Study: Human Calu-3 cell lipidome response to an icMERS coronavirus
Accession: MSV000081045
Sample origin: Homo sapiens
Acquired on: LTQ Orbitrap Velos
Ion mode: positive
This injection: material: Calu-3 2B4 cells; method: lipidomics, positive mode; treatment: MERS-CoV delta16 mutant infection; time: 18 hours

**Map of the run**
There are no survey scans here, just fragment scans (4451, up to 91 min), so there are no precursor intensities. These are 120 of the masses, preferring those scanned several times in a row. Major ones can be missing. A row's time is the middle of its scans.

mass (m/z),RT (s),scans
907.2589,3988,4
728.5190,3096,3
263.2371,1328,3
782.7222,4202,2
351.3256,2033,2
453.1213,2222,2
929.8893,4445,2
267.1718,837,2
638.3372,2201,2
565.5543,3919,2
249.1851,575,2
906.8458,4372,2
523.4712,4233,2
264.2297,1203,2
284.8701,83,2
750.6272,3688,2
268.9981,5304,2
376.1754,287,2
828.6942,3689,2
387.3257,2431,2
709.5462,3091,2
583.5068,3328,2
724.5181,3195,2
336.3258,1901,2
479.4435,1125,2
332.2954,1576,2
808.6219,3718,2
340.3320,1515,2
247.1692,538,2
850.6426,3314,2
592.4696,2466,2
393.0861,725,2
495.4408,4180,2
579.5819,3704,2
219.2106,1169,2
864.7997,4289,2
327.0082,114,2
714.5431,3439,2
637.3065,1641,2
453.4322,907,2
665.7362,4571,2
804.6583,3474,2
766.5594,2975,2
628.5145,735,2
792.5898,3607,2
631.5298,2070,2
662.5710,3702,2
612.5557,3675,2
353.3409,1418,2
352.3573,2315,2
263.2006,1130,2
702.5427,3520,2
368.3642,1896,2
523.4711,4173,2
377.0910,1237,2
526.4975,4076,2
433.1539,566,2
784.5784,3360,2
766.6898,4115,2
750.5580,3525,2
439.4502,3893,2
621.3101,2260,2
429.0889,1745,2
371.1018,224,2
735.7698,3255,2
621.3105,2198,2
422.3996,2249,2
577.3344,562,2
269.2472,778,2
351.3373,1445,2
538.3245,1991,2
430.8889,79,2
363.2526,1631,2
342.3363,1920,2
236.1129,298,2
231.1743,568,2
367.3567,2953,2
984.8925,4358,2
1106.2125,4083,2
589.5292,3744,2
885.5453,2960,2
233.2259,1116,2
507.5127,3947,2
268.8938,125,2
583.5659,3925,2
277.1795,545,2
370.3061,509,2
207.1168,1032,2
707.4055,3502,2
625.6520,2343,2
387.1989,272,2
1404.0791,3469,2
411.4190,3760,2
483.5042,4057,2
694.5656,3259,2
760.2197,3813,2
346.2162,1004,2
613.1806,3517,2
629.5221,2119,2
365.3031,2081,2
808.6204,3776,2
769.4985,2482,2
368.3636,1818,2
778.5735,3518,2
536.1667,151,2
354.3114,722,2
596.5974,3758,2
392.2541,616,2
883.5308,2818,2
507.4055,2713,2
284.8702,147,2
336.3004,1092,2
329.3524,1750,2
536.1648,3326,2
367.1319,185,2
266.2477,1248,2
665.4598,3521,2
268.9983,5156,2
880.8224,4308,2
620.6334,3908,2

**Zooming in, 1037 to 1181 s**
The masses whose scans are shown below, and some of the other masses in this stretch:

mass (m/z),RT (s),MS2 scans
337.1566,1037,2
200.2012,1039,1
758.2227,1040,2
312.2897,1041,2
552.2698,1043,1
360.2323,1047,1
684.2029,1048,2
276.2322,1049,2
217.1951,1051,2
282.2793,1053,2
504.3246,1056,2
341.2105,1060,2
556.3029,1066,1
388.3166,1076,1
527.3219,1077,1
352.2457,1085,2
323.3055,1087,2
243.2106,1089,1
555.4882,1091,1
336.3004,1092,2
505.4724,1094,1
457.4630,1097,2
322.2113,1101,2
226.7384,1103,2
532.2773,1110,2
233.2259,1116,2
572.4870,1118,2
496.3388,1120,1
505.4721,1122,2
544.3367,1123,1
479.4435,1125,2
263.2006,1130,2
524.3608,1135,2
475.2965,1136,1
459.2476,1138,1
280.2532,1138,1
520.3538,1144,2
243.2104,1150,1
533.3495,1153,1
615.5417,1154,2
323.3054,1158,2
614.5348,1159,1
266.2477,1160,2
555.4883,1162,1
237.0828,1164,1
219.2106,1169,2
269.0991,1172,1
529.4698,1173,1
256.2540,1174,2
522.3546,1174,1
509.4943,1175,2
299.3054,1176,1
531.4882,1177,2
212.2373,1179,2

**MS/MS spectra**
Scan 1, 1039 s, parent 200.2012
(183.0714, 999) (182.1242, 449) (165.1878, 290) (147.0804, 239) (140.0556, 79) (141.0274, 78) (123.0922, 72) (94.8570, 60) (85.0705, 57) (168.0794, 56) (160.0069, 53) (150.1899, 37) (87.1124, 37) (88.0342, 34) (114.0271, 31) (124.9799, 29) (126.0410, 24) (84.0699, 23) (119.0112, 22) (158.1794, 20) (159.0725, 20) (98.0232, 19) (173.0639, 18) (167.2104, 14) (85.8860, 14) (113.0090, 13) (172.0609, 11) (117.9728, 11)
Best ion formula, uncertain: C12H26NO+. Much of the strong signal is not assigned to this ion.

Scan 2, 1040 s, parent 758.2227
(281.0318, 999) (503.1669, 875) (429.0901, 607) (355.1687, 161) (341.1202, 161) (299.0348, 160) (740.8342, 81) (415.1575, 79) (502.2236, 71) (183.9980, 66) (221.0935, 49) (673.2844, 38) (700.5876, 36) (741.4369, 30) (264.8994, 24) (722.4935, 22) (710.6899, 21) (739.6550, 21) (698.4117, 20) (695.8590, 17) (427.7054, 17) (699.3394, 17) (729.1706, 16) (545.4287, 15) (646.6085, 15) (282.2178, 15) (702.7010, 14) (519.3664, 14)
Likely siloxane background ion. This scan alone may not settle the call. (p = 0.93)

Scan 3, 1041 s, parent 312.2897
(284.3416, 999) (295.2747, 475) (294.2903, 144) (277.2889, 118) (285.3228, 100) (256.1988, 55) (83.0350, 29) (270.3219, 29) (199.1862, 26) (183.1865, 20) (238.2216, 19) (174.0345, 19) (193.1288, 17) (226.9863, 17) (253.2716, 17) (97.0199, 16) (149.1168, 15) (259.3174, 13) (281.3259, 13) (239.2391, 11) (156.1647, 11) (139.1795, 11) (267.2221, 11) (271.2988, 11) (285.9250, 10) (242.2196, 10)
Best ion formula, uncertain: C19H38NO2+. Much of the strong signal is not assigned to this ion.

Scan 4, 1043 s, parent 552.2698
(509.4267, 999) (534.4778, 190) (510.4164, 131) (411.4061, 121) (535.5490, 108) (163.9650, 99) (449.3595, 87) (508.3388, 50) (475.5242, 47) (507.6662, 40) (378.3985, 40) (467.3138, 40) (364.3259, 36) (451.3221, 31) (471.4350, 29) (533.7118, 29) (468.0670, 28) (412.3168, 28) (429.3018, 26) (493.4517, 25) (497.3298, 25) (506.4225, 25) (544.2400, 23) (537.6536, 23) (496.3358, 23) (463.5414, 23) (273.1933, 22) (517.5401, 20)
Ion formula C26H44NNaO8P+; adduct and structure open. This scan alone may not settle the call. Much of the strong signal is not assigned to this ion.

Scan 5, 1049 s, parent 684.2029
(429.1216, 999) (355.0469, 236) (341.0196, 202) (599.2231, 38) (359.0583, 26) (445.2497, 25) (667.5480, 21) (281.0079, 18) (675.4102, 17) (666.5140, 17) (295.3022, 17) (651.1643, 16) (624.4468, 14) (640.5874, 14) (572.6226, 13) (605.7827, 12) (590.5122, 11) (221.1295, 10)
Likely siloxane background ion. This scan alone may not settle the call. (p = 0.93)

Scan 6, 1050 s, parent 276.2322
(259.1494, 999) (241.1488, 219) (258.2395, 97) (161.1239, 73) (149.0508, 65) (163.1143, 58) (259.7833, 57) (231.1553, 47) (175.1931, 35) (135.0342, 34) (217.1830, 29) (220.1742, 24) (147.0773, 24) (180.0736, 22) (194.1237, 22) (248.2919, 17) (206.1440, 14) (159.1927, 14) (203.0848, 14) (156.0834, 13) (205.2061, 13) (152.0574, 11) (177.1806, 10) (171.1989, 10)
Ion formula C18H30NO+; adduct and structure open. This scan alone may not settle the call. Much of the strong signal is not assigned to this ion.

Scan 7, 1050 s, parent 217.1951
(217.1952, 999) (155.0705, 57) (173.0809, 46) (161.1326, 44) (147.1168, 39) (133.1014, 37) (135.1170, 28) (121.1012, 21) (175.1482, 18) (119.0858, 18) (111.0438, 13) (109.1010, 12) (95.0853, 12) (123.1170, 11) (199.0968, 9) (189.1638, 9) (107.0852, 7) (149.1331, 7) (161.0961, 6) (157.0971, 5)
Ion formula C16H25+; adduct and structure open. (p = 1.00).
Assigned peaks: 95.0853 C7H11+ | 107.0852 C8H11+ | 109.1010 C8H13+ | 119.0858 C9H11+ loss of C7H14 | 121.1012 C9H13+ loss of C7H12 | 123.1170 C9H15+ loss of C7H10 | 133.1014 C10H13+ loss of C6H12 | 135.1170 C10H15+ loss of C6H10 | 147.1168 C11H15+ loss of C5H10 | 149.1331 C11H17+ loss of C5H8 | 161.1326 C12H17+ loss of C4H8 | 175.1482 C13H19+ loss of C3H6 | 189.1638 C14H21+ loss of C2H4 | 217.1952 precursor

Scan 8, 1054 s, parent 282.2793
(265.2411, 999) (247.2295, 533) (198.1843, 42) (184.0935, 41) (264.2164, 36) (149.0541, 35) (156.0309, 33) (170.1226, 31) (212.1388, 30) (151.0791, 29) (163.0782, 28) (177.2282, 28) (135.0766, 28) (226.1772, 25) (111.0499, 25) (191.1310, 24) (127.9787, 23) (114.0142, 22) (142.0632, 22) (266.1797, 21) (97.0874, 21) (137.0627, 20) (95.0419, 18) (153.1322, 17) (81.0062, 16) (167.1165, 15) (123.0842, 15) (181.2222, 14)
Best ion formula, uncertain: C18H36NO+.

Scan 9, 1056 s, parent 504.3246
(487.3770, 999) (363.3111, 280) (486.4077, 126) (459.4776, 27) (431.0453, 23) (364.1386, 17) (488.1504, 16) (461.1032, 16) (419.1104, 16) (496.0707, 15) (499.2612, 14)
Best ion formula, uncertain: C29H47NO4P+. This scan alone may not settle the call. Much of the strong signal is not assigned to this ion.

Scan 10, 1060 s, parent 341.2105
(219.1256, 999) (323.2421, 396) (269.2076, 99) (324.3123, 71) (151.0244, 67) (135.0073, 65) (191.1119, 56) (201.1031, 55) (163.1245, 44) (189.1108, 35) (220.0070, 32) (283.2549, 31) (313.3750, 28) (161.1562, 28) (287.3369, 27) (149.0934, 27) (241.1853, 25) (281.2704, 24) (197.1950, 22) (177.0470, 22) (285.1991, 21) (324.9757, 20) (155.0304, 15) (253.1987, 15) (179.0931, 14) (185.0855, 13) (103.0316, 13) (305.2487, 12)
Ion formula C22H29O3+; adduct and structure open. This scan alone may not settle the call. Much of the strong signal is not assigned to this ion.

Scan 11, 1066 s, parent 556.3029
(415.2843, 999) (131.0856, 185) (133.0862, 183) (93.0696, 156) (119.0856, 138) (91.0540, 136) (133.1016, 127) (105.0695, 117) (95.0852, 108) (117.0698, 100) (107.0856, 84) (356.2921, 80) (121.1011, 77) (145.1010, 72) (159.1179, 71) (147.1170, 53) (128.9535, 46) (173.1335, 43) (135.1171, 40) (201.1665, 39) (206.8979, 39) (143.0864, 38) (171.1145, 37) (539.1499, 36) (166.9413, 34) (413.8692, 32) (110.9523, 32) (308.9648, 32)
Ion formula C28H47NO8P+; adduct and structure open. (p = 0.99). Likely class: Glycerophospholipids.
Assigned peaks: 91.0540 C7H7+ | 93.0696 C7H9+ | 95.0852 C7H11+ | 105.0695 C8H9+ | 107.0856 C8H11+ | 117.0698 C9H9+ | 119.0856 C9H11+ | 121.1011 C9H13+ | 131.0856 C10H11+ | 133.1016 C10H13+ | 135.1171 C10H15+ | 145.1010 C11H13+ | 147.1170 C11H15+ | 159.1179 C12H15+ | 173.1335 C13H17+ | 415.2843 C26H39O4+

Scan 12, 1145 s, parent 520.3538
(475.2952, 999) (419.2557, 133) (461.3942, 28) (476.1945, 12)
[M+NH4]+ of C30H47O4P; best candidate, uncertain: bis(2,4-ditert-butylphenyl) ethyl phosphate, CCOP(=O)(Oc1ccc(C(C)(C)C)cc1C(C)(C)C)Oc1ccc(C(C)(C)C)cc1C(C)(C)C. This scan alone may not settle the call. (p = 0.58).
Assigned peaks: 475.2952 C28H44O4P+ loss of C2H7N
Structure candidates for C30H47O4P [M+NH4]+, most likely first: bis(2,4-ditert-butylphenyl) ethyl phosphate, CCOP(=O)(Oc1ccc(C(C)(C)C)cc1C(C)(C)C)Oc1ccc(C(C)(C)C)cc1C(C)(C)C, p=58% | not listed, p=42%

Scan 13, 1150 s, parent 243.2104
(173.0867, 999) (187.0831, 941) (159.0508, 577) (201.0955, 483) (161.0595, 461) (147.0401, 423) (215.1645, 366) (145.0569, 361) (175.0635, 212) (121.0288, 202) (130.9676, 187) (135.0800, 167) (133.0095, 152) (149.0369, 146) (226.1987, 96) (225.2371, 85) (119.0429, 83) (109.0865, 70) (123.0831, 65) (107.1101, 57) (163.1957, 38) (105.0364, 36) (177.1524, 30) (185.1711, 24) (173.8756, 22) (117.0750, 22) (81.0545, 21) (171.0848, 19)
Ion formula C18H27+; adduct and structure open. This scan alone may not settle the call. Much of the strong signal is not assigned to this ion.

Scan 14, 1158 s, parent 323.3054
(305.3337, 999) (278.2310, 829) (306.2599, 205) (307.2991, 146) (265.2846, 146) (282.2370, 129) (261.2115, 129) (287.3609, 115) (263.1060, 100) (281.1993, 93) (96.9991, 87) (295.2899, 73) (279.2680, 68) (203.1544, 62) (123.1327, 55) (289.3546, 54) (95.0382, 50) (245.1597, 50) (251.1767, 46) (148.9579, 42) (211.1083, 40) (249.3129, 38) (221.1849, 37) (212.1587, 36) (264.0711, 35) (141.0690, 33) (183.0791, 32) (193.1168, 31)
Best ion formula, uncertain: C20H39N2O+. This scan alone may not settle the call. Much of the strong signal is not assigned to this ion.

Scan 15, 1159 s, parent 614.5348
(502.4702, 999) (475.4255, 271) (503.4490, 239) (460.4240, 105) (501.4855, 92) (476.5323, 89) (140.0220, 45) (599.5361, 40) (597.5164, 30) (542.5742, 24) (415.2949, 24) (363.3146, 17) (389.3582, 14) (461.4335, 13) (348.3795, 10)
Likely inorganic or metal-containing ion. This scan alone may not settle the call. (p = 0.78)

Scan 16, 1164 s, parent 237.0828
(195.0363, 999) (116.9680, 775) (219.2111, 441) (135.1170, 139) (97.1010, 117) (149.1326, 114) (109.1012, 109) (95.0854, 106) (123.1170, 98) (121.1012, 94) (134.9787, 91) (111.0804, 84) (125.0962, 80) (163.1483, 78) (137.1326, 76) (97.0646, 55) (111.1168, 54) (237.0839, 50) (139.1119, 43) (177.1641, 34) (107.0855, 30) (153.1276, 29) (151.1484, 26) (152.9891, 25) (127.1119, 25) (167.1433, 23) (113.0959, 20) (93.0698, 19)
Mass differences fit C3H6 to 195.0363. Fragments with one fitting formula: 111.0804 C7H11O+, 97.0646 C6H9O+.

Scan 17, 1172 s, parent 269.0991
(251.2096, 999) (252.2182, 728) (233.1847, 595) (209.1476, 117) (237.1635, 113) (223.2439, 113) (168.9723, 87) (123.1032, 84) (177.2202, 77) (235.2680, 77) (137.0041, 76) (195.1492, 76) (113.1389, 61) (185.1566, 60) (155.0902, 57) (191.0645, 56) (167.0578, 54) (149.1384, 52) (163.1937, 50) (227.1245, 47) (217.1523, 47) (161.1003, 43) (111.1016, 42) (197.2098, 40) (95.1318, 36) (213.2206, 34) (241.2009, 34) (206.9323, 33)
Best ion formula, uncertain: C17H17OS+. This scan alone may not settle the call.

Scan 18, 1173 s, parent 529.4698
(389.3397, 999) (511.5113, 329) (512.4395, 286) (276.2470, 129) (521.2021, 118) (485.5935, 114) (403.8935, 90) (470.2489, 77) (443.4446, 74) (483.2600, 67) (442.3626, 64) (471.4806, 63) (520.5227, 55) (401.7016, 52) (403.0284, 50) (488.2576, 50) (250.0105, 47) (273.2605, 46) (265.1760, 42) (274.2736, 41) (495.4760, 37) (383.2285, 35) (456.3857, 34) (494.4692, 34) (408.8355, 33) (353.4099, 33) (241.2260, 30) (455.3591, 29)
Best ion formula, uncertain: C32H62N2NaO2+. This ion alone may not settle the call. (p = 0.89).
Assigned peaks: 274.2736 C16H36NO2+ | 389.3397 C24H46NaO2+

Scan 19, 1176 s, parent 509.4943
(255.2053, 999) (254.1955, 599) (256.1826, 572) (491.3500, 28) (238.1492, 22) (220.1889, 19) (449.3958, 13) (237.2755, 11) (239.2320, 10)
Best ion formula, uncertain: C32H63N2O2+. What was isolated is the M+2 isotope of that ion.

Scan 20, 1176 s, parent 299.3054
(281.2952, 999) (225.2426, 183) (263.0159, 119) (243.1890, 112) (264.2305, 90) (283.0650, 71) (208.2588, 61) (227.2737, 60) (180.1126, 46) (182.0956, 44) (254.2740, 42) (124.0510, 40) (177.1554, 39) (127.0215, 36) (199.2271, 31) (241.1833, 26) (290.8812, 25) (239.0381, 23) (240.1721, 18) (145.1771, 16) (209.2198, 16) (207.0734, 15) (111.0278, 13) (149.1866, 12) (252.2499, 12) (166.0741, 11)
Ion formula C18H39N2O+; adduct and structure open. (p = 0.96).
Assigned peaks: 227.2737 C16H35+ loss of C2H4N2O | 281.2952 C18H37N2+ loss of H2O

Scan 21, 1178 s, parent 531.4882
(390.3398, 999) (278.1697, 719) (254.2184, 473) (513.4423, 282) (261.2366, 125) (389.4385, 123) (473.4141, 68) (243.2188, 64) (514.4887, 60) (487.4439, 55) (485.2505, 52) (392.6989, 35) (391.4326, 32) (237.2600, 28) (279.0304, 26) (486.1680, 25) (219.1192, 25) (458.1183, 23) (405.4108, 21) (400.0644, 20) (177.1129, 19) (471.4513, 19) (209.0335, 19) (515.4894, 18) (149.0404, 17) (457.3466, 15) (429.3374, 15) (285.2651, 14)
Best ion formula, uncertain: C34H63N2O2+. This scan alone may not settle the call. Much of the strong signal is not assigned to this ion.

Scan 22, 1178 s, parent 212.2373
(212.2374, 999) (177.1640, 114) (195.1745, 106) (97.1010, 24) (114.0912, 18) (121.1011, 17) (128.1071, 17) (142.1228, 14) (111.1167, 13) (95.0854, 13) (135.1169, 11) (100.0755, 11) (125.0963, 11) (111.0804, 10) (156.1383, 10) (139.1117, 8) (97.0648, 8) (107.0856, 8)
Fragments with one fitting formula: 111.1167 C8H15+, 97.1010 C7H13+.

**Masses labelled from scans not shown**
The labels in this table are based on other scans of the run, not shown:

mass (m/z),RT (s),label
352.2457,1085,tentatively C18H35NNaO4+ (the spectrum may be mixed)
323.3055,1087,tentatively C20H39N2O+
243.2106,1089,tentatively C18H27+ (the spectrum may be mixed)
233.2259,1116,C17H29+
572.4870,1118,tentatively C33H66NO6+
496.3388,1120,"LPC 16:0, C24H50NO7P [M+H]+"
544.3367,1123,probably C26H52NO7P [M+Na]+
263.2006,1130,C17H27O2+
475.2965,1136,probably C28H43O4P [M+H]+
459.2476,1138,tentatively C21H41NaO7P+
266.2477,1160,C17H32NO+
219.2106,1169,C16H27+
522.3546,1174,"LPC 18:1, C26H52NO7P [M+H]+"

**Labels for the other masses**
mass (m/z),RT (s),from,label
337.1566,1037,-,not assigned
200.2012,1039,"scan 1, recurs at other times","tentatively C12H26NO+ (the spectrum may be mixed) (perhaps background, or a peak's tail)"
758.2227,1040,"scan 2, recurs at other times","probably a siloxane background ion (perhaps background, or a peak's tail)"
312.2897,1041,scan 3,tentatively C19H38NO2+ (the spectrum may be mixed)
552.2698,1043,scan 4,probably C26H44NNaO8P+ (the spectrum may be mixed)
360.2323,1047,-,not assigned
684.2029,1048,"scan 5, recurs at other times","probably a siloxane background ion (perhaps background, or a peak's tail)"
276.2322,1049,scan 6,probably C18H30NO+ (the spectrum may be mixed)
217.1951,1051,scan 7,C16H25+
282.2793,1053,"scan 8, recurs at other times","tentatively C18H36NO+ (perhaps background, or a peak's tail)"
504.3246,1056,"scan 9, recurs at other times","tentatively C29H47NO4P+ (the spectrum may be mixed) (perhaps background, or a peak's tail)"
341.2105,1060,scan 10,probably C22H29O3+ (the spectrum may be mixed)
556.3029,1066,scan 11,C28H47NO8P+
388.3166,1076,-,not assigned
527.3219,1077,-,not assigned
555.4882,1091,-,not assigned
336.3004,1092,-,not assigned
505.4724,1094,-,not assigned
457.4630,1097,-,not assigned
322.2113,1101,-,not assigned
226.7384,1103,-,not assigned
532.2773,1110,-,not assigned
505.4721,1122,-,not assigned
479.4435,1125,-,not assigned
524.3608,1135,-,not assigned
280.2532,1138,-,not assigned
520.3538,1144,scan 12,"tentatively bis(2,4-ditert-butylphenyl) ethyl phosphate, C30H47O4P [M+NH4]+, usually a lab contaminant"
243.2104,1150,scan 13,probably C18H27+ (the spectrum may be mixed)
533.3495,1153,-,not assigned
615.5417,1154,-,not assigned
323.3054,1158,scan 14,tentatively C20H39N2O+ (the spectrum may be mixed)
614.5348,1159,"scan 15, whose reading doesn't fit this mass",not assigned
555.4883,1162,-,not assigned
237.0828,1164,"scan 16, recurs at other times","not assigned (perhaps background, or a peak's tail)"
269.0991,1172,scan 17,tentatively C17H17OS+
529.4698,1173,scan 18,tentatively C32H62N2NaO2+
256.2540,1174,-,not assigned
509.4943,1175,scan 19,perhaps an isotope peak of C32H63N2O2+
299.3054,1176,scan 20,C18H39N2O+
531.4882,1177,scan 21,tentatively C34H63N2O2+ (the spectrum may be mixed)
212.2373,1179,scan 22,not assigned